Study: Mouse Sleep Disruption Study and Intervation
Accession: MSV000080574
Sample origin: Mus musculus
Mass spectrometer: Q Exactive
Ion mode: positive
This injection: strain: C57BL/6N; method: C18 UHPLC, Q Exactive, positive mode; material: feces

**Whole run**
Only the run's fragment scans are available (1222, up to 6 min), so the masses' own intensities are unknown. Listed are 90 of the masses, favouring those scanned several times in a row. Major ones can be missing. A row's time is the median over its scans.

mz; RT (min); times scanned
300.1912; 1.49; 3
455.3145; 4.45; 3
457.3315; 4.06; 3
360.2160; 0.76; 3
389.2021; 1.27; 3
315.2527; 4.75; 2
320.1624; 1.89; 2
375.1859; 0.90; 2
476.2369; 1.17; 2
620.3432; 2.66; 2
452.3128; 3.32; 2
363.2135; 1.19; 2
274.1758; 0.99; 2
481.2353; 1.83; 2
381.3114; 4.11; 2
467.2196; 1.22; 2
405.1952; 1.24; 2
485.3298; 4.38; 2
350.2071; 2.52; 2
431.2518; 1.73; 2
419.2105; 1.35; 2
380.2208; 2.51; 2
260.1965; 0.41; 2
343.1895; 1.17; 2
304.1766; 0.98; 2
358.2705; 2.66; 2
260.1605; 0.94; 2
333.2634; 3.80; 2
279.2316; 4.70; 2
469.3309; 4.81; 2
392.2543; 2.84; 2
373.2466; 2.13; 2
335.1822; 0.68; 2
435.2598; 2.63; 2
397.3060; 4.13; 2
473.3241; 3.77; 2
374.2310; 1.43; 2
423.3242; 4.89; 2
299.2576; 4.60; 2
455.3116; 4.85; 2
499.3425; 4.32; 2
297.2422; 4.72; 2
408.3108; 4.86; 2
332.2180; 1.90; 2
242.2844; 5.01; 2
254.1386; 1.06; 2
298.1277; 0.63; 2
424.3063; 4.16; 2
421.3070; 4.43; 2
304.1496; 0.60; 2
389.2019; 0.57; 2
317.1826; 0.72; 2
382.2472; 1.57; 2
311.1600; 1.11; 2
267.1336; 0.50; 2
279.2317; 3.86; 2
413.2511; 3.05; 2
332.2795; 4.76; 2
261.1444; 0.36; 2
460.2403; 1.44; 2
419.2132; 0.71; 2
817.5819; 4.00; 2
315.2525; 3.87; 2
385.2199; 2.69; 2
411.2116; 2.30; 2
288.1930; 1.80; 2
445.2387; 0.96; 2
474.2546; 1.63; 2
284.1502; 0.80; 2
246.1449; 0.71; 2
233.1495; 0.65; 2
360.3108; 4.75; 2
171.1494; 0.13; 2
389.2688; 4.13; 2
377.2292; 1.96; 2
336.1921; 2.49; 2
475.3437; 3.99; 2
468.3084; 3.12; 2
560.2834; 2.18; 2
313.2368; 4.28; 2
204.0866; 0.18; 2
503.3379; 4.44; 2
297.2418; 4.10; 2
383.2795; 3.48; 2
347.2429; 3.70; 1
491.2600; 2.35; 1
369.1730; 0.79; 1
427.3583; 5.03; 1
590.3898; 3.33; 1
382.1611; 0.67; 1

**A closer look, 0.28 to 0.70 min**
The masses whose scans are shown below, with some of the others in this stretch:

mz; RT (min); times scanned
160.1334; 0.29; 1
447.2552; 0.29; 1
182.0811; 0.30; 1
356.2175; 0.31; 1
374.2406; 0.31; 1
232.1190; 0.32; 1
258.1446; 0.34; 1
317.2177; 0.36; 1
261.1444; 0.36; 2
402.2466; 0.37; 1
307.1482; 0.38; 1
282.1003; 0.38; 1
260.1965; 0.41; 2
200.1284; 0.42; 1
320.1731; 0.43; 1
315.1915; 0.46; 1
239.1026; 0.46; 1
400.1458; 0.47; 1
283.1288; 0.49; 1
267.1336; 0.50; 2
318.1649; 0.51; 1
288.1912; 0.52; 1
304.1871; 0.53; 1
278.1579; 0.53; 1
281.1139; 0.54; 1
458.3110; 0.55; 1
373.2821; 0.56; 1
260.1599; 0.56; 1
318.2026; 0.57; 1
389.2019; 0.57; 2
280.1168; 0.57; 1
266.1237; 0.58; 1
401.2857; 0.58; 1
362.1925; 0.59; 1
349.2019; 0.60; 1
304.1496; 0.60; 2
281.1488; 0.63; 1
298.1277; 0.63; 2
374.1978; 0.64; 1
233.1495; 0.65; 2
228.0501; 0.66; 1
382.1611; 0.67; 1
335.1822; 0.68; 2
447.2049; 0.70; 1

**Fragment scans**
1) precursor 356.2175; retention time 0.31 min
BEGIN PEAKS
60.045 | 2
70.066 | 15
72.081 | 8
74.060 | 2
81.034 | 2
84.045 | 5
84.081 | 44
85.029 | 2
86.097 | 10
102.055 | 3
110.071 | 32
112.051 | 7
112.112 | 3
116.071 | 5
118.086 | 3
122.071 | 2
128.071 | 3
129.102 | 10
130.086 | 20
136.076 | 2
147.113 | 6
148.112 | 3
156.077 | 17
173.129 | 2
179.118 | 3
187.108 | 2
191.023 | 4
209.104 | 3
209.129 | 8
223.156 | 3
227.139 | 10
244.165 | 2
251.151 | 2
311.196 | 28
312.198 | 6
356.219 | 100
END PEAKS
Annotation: Ion C17H30N3O5+, likely [M+H]+ of C17H29N3O5; structure open.
Fragment ions: 60.045 C2H6NO+; 70.066 C4H8N+; 72.081 C4H10N+; 74.060 C3H8NO+; 81.034 C5H5O+; 84.045 C4H6NO+; 84.081 C5H10N+; 85.029 C4H5O2+; 86.097 C5H12N+; 102.055 C4H8NO2+; 110.071 C5H8N3+; 112.051 C4H6N3O+; 112.112 C7H14N+; 116.071 C5H10NO2+; 118.086 C5H12NO2+; 122.071 C6H8N3+; 128.071 C6H10NO2+; 136.076 C8H10NO+; 147.113 C6H15N2O2+; 148.112 C10H14N+; 156.077 C6H10N3O2+; 173.129 C8H17N2O2+ loss of C9H13NO3; 179.118 C10H15N2O+ loss of C7H15NO4; 187.108 C8H15N2O3+ loss of C9H15NO2; 209.129 C11H17N2O2+ loss of C6H13NO3; 227.139 C11H19N2O3+ loss of C6H11NO2; 244.165 C11H22N3O3+ loss of C6H8O2; 311.196 C16H27N2O4+ loss of CH3NO; 356.219 C17H30N3O5+ (precursor)

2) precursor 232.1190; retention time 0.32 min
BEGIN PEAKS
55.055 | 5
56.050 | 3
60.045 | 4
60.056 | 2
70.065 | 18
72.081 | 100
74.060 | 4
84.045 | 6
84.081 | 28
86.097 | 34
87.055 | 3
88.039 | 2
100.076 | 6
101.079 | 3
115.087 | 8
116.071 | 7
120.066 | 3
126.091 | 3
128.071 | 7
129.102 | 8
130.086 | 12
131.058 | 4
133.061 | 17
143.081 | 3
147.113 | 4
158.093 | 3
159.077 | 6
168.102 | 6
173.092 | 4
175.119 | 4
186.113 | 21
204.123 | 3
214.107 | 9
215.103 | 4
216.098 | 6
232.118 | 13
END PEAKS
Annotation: Ion C10H18NO5+, likely [M+H]+ of C10H17NO5; structure open.
Fragment ions: 55.055 C4H7+ loss of C6H11NO5; 70.065 C4H8N+ loss of C6H10O5; 72.081 C4H10N+ loss of C6H8O5; 74.060 C3H8NO+ loss of C7H10O4; 84.045 C4H6NO+ loss of C6H12O4; 84.081 C5H10N+ loss of C5H8O5; 86.097 C5H12N+ loss of C5H6O5; 100.076 C5H10NO+ loss of C5H8O4; 116.071 C5H10NO2+ loss of C5H8O3; 128.071 C6H10NO2+ loss of C4H8O3; 168.102 C9H14NO2+ loss of CH2O2 + H2O; 186.113 C9H16NO3+ loss of CH2O2; 214.107 C10H16NO4+ loss of H2O; 232.118 C10H18NO5+ (precursor)

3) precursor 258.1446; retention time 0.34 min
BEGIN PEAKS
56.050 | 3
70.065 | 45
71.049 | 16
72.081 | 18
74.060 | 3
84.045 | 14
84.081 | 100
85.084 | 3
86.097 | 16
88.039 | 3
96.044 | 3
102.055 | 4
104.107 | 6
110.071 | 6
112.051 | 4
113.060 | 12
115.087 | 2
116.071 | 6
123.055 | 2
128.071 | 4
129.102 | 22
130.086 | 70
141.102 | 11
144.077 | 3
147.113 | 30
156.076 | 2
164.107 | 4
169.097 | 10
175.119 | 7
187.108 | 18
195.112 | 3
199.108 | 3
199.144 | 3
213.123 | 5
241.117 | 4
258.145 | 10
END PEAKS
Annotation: Ion C11H20N3O4+, likely [M+H]+ of C11H19N3O4; structure open.
Fragment ions: 70.065 C4H8N+ loss of C7H12N2O4; 71.049 C4H7O+ loss of C7H13N3O3; 72.081 C4H10N+ loss of C7H10N2O4; 84.045 C4H6NO+ loss of C7H14N2O3; 84.081 C5H10N+ loss of C6H10N2O4; 86.097 C5H12N+ loss of C6H8N2O4; 102.055 C4H8NO2+ loss of C7H12N2O2; 104.107 C5H14NO+ loss of C6H6N2O3; 110.071 C5H8N3+ loss of C6H12O4; 112.051 C4H6N3O+ loss of C7H14O3; 113.060 C6H9O2+ loss of C5H11N3O2; 116.071 C5H10NO2+ loss of C6H10N2O2; 141.102 C7H13N2O+ loss of C4H7NO3; 147.113 C6H15N2O2+ loss of C5H5NO2; 169.097 C8H13N2O2+ loss of C3H7NO2; 187.108 C8H15N2O3+ loss of C3H5NO; 213.123 C10H17N2O3+ loss of CH3NO; 258.145 C11H20N3O4+ (precursor)

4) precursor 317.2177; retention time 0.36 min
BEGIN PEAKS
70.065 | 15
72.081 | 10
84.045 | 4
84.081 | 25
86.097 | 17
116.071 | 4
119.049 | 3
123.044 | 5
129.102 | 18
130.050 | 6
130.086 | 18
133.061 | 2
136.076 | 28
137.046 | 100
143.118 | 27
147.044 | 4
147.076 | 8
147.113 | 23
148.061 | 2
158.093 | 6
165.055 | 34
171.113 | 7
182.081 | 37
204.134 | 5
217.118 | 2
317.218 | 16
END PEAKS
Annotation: Ion C14H29N4O4+, likely [M+H]+ of C14H28N4O4; structure open.
Fragment ions: 70.065 C4H8N+; 72.081 C4H10N+; 84.081 C5H10N+; 86.097 C5H12N+; 123.044 C7H7O2+; 130.050 C5H8NO3+ loss of C9H21N3O; 136.076 C8H10NO+; 137.046 C5H5N4O+; 143.118 C7H15N2O+ loss of C7H14N2O3; 147.076 C5H11N2O3+ loss of C9H18N2O; 147.113 C6H15N2O2+ loss of C8H14N2O2; 158.093 C6H12N3O2+ loss of C8H17NO2; 165.055 C9H9O3+; 171.113 C8H15N2O2+ loss of C6H14N2O2; 204.134 C8H18N3O3+ loss of C6H11NO; 317.218 C14H29N4O4+ (precursor)
Ranked candidates for C14H28N4O4 [M+H]+: glycylisoleucyllysine, CCC(C)C(NC(=O)CN)C(=O)NC(CCCCN)C(=O)O, p=0.06; leucylglycyllysine, CC(C)CC(N)C(=O)NCC(=O)NC(CCCCN)C(=O)O, p=0.03; isoleucylglycyllysine, CCC(C)C(N)C(=O)NCC(=O)NC(CCCCN)C(=O)O, p=0.03; none of these, p=0.88

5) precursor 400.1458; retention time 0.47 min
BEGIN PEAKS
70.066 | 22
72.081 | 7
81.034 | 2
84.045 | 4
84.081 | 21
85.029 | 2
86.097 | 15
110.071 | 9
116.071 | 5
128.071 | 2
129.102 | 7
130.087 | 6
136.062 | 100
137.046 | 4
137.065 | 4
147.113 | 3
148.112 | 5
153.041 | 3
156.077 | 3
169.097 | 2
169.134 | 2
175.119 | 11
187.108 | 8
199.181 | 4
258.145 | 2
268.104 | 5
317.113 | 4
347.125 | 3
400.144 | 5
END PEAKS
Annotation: Ion C15H22N5O8+, likely [M+H]+ of C15H21N5O8; structure open.
Fragment ions: 70.066 C4H8N+; 72.081 C4H10N+; 84.081 C5H10N+; 86.097 C5H12N+; 110.071 C5H8N3+; 116.071 C5H10NO2+; 136.062 C5H6N5+; 137.046 C5H5N4O+; 148.112 C10H14N+; 175.119 C6H15N4O2+; 187.108 C8H15N2O3+; 268.104 C10H14N5O4+ loss of C5H8O4; 400.144 C15H22N5O8+ (precursor)
Ranked candidates for C15H21N5O8 [M+H]+: Nc1ncnc2c1ncn2C1OC(COC2OC(CO)C(O)C2O)C(O)C1O, p=0.15; Nc1ncnc2c1ncn2C1OC(CO)C(O)C1OC1OC(CO)C(O)C1O, p=0.11; Nc1ncnc2c1ncn2C1OC(CO)C(OC2OC(CO)C(O)C2O)C1O, p=0.04; Nc1ncnc2c1ncn2C1OC(COC2OCC(O)C(O)C2O)C(O)C1O, p=0.04; OCC1OC(Nc2ncnc3c2ncn3C2OC(CO)C(O)C2O)C(O)C1O, p=0.03; none of these, p=0.63

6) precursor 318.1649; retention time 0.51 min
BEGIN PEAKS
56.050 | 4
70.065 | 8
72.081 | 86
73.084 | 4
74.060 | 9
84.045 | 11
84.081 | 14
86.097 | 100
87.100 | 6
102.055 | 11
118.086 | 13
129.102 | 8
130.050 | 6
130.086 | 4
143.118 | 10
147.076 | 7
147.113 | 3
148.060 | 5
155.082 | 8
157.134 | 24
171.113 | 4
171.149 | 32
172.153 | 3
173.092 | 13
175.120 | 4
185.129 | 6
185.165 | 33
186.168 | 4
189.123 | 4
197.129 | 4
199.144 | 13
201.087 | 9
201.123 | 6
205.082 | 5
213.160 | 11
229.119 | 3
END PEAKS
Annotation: Ion C13H24N3O6+, likely [M+H]+ of C13H23N3O6; structure open.
Fragment ions: 70.065 C4H8N+; 72.081 C4H10N+; 74.060 C3H8NO+; 84.045 C4H6NO+; 84.081 C5H10N+; 86.097 C5H12N+; 102.055 C4H8NO2+; 118.086 C5H12NO2+; 130.050 C5H8NO3+ loss of C8H16N2O3; 143.118 C7H15N2O+ loss of C6H9NO5; 147.076 C5H11N2O3+ loss of C8H13NO3; 148.060 C5H10NO4+ loss of C8H14N2O2; 155.082 C7H11N2O2+ loss of C6H13NO4; 157.134 C8H17N2O+ loss of C5H7NO5; 171.149 C9H19N2O+ loss of C4H5NO5; 173.092 C7H13N2O3+ loss of C6H11NO3; 185.129 C9H17N2O2+ loss of C4H7NO4; 185.165 C10H21N2O+ loss of C3H3NO5; 199.144 C10H19N2O2+ loss of C3H5NO4; 201.087 C8H13N2O4+ loss of C5H11NO2; 201.123 C9H17N2O3+ loss of C4H7NO3; 205.082 C7H13N2O5+ loss of C6H11NO; 213.160 C11H21N2O2+ loss of C2H3NO4
Ranked candidates for C13H23N3O6 [M+H]+: Ala-Val-Glu, CC(N)C(=O)NC(C(=O)NC(CCC(=O)O)C(=O)O)C(C)C, p=0.09; Val-Ala-Glu, CC(NC(=O)C(N)C(C)C)C(=O)NC(CCC(=O)O)C(=O)O, p=0.07; Gly-Ile-Glu, CCC(C)C(NC(=O)CN)C(=O)NC(CCC(=O)O)C(=O)O, p=0.03; none of these, p=0.81

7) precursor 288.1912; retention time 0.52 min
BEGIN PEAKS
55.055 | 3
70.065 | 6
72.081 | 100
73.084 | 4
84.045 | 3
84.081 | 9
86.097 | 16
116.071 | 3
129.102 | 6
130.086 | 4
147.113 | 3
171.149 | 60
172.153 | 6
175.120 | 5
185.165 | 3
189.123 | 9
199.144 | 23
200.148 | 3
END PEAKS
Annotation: Ion C13H26N3O4+, likely [M+H]+ of C13H25N3O4; structure open.
Fragment ions: 70.065 C4H8N+; 72.081 C4H10N+; 84.081 C5H10N+; 86.097 C5H12N+; 171.149 C9H19N2O+ loss of C4H7NO3; 189.123 C8H17N2O3+ loss of C5H9NO; 199.144 C10H19N2O2+ loss of C3H7NO2
Ranked candidates for C13H25N3O4 [M+H]+: Val-Val-Ala, CC(NC(=O)C(NC(=O)C(N)C(C)C)C(C)C)C(=O)O, p=0.27; Val-Ala-Val, CC(NC(=O)C(N)C(C)C)C(=O)NC(C(=O)O)C(C)C, p=0.07; none of these, p=0.66

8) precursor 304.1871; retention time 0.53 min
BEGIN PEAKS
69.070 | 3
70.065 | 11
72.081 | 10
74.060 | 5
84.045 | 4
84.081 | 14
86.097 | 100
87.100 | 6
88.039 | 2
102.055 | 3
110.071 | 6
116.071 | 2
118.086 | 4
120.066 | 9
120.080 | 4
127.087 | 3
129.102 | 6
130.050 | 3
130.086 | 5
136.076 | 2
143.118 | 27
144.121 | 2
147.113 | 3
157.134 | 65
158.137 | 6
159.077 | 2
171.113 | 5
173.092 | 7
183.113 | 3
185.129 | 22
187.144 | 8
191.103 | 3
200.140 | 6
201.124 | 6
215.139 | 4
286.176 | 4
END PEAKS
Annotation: Ion C13H26N3O5+, likely [M+H]+ of C13H25N3O5; structure open.
Fragment ions: 70.065 C4H8N+; 72.081 C4H10N+; 74.060 C3H8NO+; 84.045 C4H6NO+; 84.081 C5H10N+; 86.097 C5H12N+; 110.071 C5H8N3+ loss of C8H18O5; 143.118 C7H15N2O+ loss of C6H11NO4; 157.134 C8H17N2O+ loss of C5H9NO4; 171.113 C8H15N2O2+ loss of C5H11NO3; 173.092 C7H13N2O3+ loss of C6H13NO2; 185.129 C9H17N2O2+ loss of C4H9NO3; 187.144 C9H19N2O2+ loss of C4H7NO3; 200.140 C9H18N3O2+ loss of C4H8O3; 201.124 C9H17N2O3+ loss of C4H9NO2; 286.176 C13H24N3O4+ loss of H2O
Ranked candidates for C13H25N3O5 [M+H]+: Ile-Ala-Thr, CCC(C)C(N)C(=O)NC(C)C(=O)NC(C(=O)O)C(C)O, p=0.24; Leu-Ala-Thr, CC(C)CC(N)C(=O)NC(C)C(=O)NC(C(=O)O)C(C)O, p=0.06; none of these, p=0.70

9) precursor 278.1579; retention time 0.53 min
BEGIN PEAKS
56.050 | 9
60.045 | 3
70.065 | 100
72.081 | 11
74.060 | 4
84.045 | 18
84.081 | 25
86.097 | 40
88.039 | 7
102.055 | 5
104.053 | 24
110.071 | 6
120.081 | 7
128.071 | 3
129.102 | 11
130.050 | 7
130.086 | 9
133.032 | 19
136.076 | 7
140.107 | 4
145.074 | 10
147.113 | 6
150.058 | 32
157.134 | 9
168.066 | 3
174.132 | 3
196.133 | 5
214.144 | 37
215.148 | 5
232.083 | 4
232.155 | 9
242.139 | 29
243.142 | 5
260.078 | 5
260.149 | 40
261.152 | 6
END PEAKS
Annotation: Tentative composition C12H24NO6+.
Fragment ions: 56.050 C3H6N+; 70.065 C4H8N+; 72.081 C4H10N+; 74.060 C3H8NO+; 84.045 C4H6NO+ loss of C8H18O5; 84.081 C5H10N+ loss of C7H14O6; 86.097 C5H12N+ loss of C7H12O6; 88.039 C3H6NO2+ loss of C9H18O4; 102.055 C4H8NO2+ loss of C8H16O4; 130.050 C5H8NO3+ loss of C7H16O3; 136.076 C8H10NO+; 196.133 C11H18NO2+; 214.144 C11H20NO3+ loss of CH2O2 + H2O; 232.155 C11H22NO4+ loss of CH2O2; 242.139 C12H20NO4+ loss of 2 H2O; 260.149 C12H22NO5+ loss of H2O

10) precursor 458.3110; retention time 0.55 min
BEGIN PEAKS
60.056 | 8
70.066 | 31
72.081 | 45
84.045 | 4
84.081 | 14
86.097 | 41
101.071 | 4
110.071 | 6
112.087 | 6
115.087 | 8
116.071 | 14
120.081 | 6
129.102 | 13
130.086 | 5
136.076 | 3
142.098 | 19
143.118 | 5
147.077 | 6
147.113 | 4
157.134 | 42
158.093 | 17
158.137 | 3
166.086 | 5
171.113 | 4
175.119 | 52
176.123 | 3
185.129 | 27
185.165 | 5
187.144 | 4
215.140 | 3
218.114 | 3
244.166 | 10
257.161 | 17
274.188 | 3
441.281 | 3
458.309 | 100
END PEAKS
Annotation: Ion C20H40N7O5+, likely [M+H]+ of C20H39N7O5; structure open.
Fragment ions: 70.066 C4H8N+; 72.081 C4H10N+; 84.045 C4H6NO+; 84.081 C5H10N+; 86.097 C5H12N+; 101.071 C4H9N2O+; 110.071 C5H8N3+; 112.087 C5H10N3+; 115.087 C5H11N2O+; 116.071 C5H10NO2+; 136.076 C8H10NO+; 142.098 C6H12N3O+; 143.118 C7H15N2O+; 147.077 C5H11N2O3+; 147.113 C6H15N2O2+; 157.134 C8H17N2O+; 158.093 C6H12N3O2+; 166.086 C9H12NO2+; 171.113 C8H15N2O2+; 175.119 C6H15N4O2+; 185.129 C9H17N2O2+; 185.165 C10H21N2O+; 187.144 C9H19N2O2+; 215.140 C10H19N2O3+; 218.114 C8H16N3O4+; 244.166 C11H22N3O3+; 257.161 C11H21N4O3+; 274.188 C11H24N5O3+ loss of C9H16N2O2; 441.281 C20H37N6O5+ loss of NH3; 458.309 C20H40N7O5+ (precursor)

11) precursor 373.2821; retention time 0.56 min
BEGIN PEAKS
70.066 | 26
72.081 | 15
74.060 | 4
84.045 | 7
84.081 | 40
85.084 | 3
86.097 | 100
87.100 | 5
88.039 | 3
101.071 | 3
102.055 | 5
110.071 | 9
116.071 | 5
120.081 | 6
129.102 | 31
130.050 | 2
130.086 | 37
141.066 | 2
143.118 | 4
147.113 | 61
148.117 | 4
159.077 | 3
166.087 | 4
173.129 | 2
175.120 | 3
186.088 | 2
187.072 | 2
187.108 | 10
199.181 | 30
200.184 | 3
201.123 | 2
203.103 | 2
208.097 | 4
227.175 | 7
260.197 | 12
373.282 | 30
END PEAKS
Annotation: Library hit: isoleucylisoleucyllysine; C18H36N4O4; [M+H]+; CCC(C)C(N)C(=O)NC(C(=O)NC(CCCCN)C(=O)O)C(C)CC. Regioisomers cannot be ruled out by MS2.
Fragment ions: 70.066 C4H8N+; 72.081 C4H10N+; 74.060 C3H8NO+; 84.045 C4H6NO+; 84.081 C5H10N+; 86.097 C5H12N+; 102.055 C4H8NO2+; 110.071 C5H8N3+; 116.071 C5H10NO2+; 130.050 C5H8NO3+; 147.113 C6H15N2O2+; 199.181 C11H23N2O+ loss of C7H14N2O3; 227.175 C12H23N2O2+ loss of C6H14N2O2; 260.197 C12H26N3O3+ loss of C6H11NO; 373.282 C18H37N4O4+ (precursor)

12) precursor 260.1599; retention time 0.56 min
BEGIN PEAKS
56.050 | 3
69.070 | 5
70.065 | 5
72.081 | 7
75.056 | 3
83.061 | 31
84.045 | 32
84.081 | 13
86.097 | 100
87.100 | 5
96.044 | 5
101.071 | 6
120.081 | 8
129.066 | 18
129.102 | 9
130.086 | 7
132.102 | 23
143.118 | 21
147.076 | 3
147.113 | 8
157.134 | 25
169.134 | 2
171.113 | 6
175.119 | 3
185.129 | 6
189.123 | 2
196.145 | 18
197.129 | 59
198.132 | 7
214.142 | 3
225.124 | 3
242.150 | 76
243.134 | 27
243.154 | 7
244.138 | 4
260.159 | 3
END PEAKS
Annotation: Ion C11H22N3O4+, likely [M+H]+ of C11H21N3O4; structure open.
Fragment ions: 69.070 C5H9+ loss of C6H13N3O4; 70.065 C4H8N+ loss of C7H14N2O4; 72.081 C4H10N+ loss of C7H12N2O4; 83.061 C4H7N2+ loss of C7H15NO4; 84.045 C4H6NO+ loss of C7H16N2O3; 84.081 C5H10N+ loss of C6H12N2O4; 86.097 C5H12N+ loss of C6H10N2O4; 96.044 C5H6NO+ loss of C6H16N2O3; 101.071 C4H9N2O+ loss of C7H13NO3; 129.066 C5H9N2O2+ loss of C6H13NO2; 132.102 C6H14NO2+ loss of C5H8N2O2; 143.118 C7H15N2O+ loss of C4H7NO3; 147.113 C6H15N2O2+ loss of C5H7NO2; 157.134 C8H17N2O+ loss of C3H5NO3; 171.113 C8H15N2O2+ loss of C3H7NO2; 185.129 C9H17N2O2+ loss of C2H5NO2; 196.145 C10H18N3O+ loss of CH2O2 + H2O; 197.129 C10H17N2O2+ loss of CH5NO2; 242.150 C11H20N3O3+ loss of H2O; 243.134 C11H19N2O4+ loss of NH3; 260.159 C11H22N3O4+ (precursor)
Ranked candidates for C11H21N3O4 [M+H]+: Gln-Ile, CCC(C)C(NC(=O)C(N)CCC(N)=O)C(=O)O, p=0.10; Gln-Leu, CC(C)CC(NC(=O)C(N)CCC(N)=O)C(=O)O, p=0.06; none of these, p=0.84

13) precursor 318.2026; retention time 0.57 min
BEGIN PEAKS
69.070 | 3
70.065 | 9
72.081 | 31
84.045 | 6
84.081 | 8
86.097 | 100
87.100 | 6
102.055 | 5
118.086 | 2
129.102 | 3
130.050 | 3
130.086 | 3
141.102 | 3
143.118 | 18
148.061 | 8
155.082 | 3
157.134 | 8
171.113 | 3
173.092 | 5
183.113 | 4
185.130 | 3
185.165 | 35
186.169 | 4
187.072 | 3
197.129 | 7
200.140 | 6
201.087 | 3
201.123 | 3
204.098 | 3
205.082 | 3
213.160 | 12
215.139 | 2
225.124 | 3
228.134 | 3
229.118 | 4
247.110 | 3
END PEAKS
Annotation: Ion C14H28N3O5+, likely [M+H]+ of C14H27N3O5; structure open.
Fragment ions: 70.065 C4H8N+; 72.081 C4H10N+; 84.045 C4H6NO+; 84.081 C5H10N+; 86.097 C5H12N+; 102.055 C4H8NO2+; 143.118 C7H15N2O+ loss of C7H13NO4; 148.061 C5H10NO4+ loss of C9H18N2O; 157.134 C8H17N2O+ loss of C6H11NO4; 173.092 C7H13N2O3+ loss of C7H15NO2; 183.113 C9H15N2O2+ loss of C5H13NO3; 185.165 C10H21N2O+ loss of C4H7NO4; 197.129 C10H17N2O2+ loss of C4H11NO3; 200.140 C9H18N3O2+ loss of C5H10O3; 213.160 C11H21N2O2+ loss of C3H7NO3

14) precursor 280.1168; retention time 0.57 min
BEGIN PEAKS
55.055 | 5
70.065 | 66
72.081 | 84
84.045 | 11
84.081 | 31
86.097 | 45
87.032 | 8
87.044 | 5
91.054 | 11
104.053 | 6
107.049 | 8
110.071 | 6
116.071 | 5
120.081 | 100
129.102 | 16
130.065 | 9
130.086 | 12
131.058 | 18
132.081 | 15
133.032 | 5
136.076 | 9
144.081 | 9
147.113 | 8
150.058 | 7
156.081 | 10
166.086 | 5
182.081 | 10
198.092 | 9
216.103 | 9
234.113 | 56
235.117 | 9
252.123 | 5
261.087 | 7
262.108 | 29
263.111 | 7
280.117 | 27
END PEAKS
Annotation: Ion formula C14H18NO5+; adduct and structure open.
Fragment ions: 55.055 C4H7+; 70.065 C4H8N+; 72.081 C4H10N+; 84.045 C4H6NO+ loss of C10H12O4; 84.081 C5H10N+ loss of C9H8O5; 86.097 C5H12N+ loss of C9H6O5; 87.044 C4H7O2+ loss of C10H11NO3; 91.054 C7H7+ loss of C7H11NO5; 107.049 C7H7O+ loss of C7H11NO4; 116.071 C5H10NO2+ loss of C9H8O3; 130.065 C9H8N+ loss of C5H10O5; 132.081 C9H10N+ loss of C5H8O5; 136.076 C8H10NO+ loss of C6H8O4; 144.081 C10H10N+ loss of C4H8O5; 156.081 C11H10N+ loss of C3H8O5; 166.086 C9H12NO2+ loss of C5H6O3; 182.081 C9H12NO3+ loss of C5H6O2; 198.092 C13H12NO+; 216.103 C13H14NO2+ loss of CH2O2 + H2O; 234.113 C13H16NO3+ loss of CH2O2; 252.123 C13H18NO4+ loss of CO; 262.108 C14H16NO4+ loss of H2O; 280.117 C14H18NO5+ (precursor)

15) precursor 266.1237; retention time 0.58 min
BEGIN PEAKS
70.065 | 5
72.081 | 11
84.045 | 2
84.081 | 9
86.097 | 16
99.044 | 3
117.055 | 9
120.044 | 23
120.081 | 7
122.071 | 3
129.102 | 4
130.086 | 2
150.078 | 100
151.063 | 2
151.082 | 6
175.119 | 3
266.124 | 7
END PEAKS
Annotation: Ion C11H16N5O3+, likely [M+H]+ of C11H15N5O3; structure open.
Fragment ions: 70.065 C4H8N+ loss of C7H8N4O3; 72.081 C4H10N+ loss of C7H6N4O3; 84.081 C5H10N+ loss of C6H6N4O3; 86.097 C5H12N+ loss of C6H4N4O3; 117.055 C5H9O3+ loss of C6H7N5; 120.044 C7H6NO+ loss of C4H10N4O2; 150.078 C6H8N5+ loss of C5H8O3; 266.124 C11H16N5O3+ (precursor)

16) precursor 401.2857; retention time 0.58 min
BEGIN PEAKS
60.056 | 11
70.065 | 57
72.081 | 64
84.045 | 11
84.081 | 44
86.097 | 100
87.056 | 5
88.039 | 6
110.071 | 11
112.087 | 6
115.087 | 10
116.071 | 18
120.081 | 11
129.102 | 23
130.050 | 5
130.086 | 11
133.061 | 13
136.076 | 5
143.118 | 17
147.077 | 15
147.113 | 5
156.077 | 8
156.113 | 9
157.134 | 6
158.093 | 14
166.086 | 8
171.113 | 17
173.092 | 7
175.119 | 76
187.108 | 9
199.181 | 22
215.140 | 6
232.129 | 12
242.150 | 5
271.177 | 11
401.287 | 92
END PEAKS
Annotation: Tentative: leucylisoleucylarginine (C18H36N6O4, [M+H]+), CCC(C)C(NC(=O)C(N)CC(C)C)C(=O)NC(CCCN=C(N)N)C(=O)O, or a close isomer. Could also be leucylleucylarginine (CC(C)CC(N)C(=O)NC(CC(C)C)C(=O)NC(CCCN=C(N)N)C(=O)O).
Fragment ions: 70.065 C4H8N+; 72.081 C4H10N+; 84.045 C4H6NO+; 84.081 C5H10N+; 86.097 C5H12N+; 110.071 C5H8N3+; 112.087 C5H10N3+; 115.087 C5H11N2O+; 116.071 C5H10NO2+; 130.050 C5H8NO3+; 147.113 C6H15N2O2+; 156.077 C6H10N3O2+; 156.113 C7H14N3O+; 158.093 C6H12N3O2+; 166.086 C9H12NO2+; 173.092 C7H13N2O3+; 175.119 C6H15N4O2+; 187.108 C8H15N2O3+; 199.181 C11H23N2O+; 271.177 C12H23N4O3+ loss of C6H14N2O; 401.287 C18H37N6O4+ (precursor)

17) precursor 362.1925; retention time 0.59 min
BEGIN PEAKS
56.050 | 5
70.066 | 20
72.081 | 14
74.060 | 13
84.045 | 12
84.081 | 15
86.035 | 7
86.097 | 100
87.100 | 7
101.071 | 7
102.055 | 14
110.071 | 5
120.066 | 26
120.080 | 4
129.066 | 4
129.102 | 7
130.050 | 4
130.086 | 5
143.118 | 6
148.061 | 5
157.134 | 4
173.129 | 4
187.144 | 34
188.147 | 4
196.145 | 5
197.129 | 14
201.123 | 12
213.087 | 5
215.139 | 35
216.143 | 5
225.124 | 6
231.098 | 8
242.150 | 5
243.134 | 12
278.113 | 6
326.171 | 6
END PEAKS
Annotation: Ion C15H28N3O7+, likely [M+H]+ of C15H27N3O7; structure open. Likely class: Polypeptides.
Fragment ions: 56.050 C3H6N+; 70.066 C4H8N+; 72.081 C4H10N+; 74.060 C3H8NO+; 84.045 C4H6NO+; 84.081 C5H10N+; 86.097 C5H12N+; 101.071 C4H9N2O+; 102.055 C4H8NO2+; 110.071 C5H8N3+; 130.050 C5H8NO3+; 143.118 C7H15N2O+; 148.061 C5H10NO4+; 157.134 C8H17N2O+; 173.129 C8H17N2O2+ loss of C7H11NO5; 187.144 C9H19N2O2+ loss of C6H9NO5; 196.145 C10H18N3O+ loss of C5H10O6; 197.129 C10H17N2O2+ loss of C5H11NO5; 201.123 C9H17N2O3+ loss of C6H11NO4; 213.087 C9H13N2O4+ loss of C6H15NO3; 215.139 C10H19N2O3+ loss of C5H9NO4; 225.124 C11H17N2O3+ loss of C4H11NO4; 231.098 C9H15N2O5+ loss of C6H13NO2; 242.150 C11H20N3O3+ loss of C4H8O4; 243.134 C11H19N2O4+ loss of C4H9NO3; 278.113 C13H16N3O4+; 326.171 C15H24N3O5+ loss of 2 H2O
Ranked candidates for C15H27N3O7 [M+H]+: Leu-Glu-Thr, CC(C)CC(N)C(=O)NC(CCC(=O)O)C(=O)NC(C(=O)O)C(C)O, p=0.09; Ile-Glu-Thr, CCC(C)C(N)C(=O)NC(CCC(=O)O)C(=O)NC(C(=O)O)C(C)O, p=0.05; Leu-Thr-Glu, CC(C)CC(N)C(=O)NC(C(=O)NC(CCC(=O)O)C(=O)O)C(C)O, p=0.04; none of these, p=0.82

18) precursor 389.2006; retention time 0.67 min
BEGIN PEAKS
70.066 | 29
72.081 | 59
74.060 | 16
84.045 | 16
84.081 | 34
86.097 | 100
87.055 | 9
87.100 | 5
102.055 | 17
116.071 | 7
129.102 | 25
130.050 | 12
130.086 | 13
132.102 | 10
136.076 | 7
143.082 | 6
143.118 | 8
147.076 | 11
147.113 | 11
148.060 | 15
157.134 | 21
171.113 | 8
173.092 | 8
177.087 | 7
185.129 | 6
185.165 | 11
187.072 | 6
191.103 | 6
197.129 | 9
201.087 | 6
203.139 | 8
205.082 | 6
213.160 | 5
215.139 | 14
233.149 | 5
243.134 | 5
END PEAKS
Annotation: Ion C16H29N4O7+, likely [M+H]+ of C16H28N4O7; structure open.
Fragment ions: 70.066 C4H8N+; 72.081 C4H10N+; 74.060 C3H8NO+; 84.045 C4H6NO+; 84.081 C5H10N+; 86.097 C5H12N+; 87.055 C3H7N2O+; 102.055 C4H8NO2+; 116.071 C5H10NO2+; 130.050 C5H8NO3+; 132.102 C6H14NO2+; 136.076 C8H10NO+; 143.082 C6H11N2O2+; 143.118 C7H15N2O+; 147.076 C5H11N2O3+; 147.113 C6H15N2O2+; 148.060 C5H10NO4+; 157.134 C8H17N2O+; 171.113 C8H15N2O2+; 173.092 C7H13N2O3+; 177.087 C6H13N2O4+; 185.129 C9H17N2O2+; 185.165 C10H21N2O+; 187.072 C7H11N2O4+; 191.103 C7H15N2O4+ loss of C9H14N2O3; 197.129 C10H17N2O2+ loss of C6H12N2O5; 201.087 C8H13N2O4+ loss of C8H16N2O3; 203.139 C9H19N2O3+ loss of C7H10N2O4; 205.082 C7H13N2O5+ loss of C9H16N2O2; 213.160 C11H21N2O2+ loss of C5H8N2O5; 215.139 C10H19N2O3+ loss of C6H10N2O4; 233.149 C10H21N2O4+ loss of C6H8N2O3; 243.134 C11H19N2O4+ loss of C5H10N2O3
Ranked candidates for C16H28N4O7 [M+H]+: Gln-Glu-Ile, CCC(C)C(NC(=O)C(CCC(=O)O)NC(=O)C(N)CCC(N)=O)C(=O)O, p=0.06; Glu-Gln-Ile, CCC(C)C(NC(=O)C(CCC(N)=O)NC(=O)C(N)CCC(=O)O)C(=O)O, p=0.04; none of these, p=0.90

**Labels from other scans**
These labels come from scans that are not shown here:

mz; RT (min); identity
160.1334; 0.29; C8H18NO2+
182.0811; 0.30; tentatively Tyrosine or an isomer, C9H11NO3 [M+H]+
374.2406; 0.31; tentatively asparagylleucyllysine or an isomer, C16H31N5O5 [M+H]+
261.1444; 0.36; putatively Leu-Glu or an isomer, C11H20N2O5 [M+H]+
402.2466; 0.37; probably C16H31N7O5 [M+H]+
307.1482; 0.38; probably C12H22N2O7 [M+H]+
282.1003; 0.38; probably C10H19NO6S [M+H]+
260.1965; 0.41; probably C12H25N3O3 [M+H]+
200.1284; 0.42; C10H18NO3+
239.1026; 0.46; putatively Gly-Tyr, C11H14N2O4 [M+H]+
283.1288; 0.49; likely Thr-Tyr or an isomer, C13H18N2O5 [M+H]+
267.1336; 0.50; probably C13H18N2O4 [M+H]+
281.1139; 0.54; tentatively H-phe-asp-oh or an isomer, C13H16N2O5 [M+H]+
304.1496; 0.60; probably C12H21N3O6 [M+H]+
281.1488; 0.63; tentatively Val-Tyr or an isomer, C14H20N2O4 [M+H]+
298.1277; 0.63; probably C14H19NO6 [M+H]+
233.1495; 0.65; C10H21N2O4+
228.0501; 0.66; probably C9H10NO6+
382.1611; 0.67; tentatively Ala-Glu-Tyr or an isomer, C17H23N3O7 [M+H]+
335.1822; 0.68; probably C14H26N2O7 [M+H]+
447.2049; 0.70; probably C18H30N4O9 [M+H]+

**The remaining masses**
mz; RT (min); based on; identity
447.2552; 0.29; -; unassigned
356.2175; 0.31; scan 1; probably C17H29N3O5 [M+H]+
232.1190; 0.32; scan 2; probably C10H17NO5 [M+H]+
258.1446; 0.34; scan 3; probably C11H19N3O4 [M+H]+
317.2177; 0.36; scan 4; probably C14H28N4O4 [M+H]+
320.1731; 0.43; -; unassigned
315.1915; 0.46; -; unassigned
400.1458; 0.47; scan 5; probably C15H21N5O8 [M+H]+
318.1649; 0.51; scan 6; probably C13H23N3O6 [M+H]+
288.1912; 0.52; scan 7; probably C13H25N3O4 [M+H]+
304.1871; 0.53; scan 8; probably C13H25N3O5 [M+H]+
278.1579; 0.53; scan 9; tentatively C12H24NO6+
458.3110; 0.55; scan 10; probably C20H39N7O5 [M+H]+
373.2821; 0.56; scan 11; putatively isoleucylisoleucyllysine or an isomer, C18H36N4O4 [M+H]+
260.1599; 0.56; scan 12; probably C11H21N3O4 [M+H]+
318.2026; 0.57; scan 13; probably C14H27N3O5 [M+H]+
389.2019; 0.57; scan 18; probably C16H28N4O7 [M+H]+
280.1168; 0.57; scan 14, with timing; probably [M+H-H2O]+ of the molecule that gives 298.1277 (C14H19NO6)
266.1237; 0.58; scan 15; probably C11H15N5O3 [M+H]+
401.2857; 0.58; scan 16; tentatively leucylisoleucylarginine or an isomer, C18H36N6O4 [M+H]+
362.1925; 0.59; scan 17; probably C15H27N3O7 [M+H]+
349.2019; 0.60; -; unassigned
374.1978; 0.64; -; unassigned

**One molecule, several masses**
- At 0.63 min, 2 masses probably come from one molecule, C14H19NO6: 298.1277 [M+H]+ and 280.1168 [M+H-H2O]+.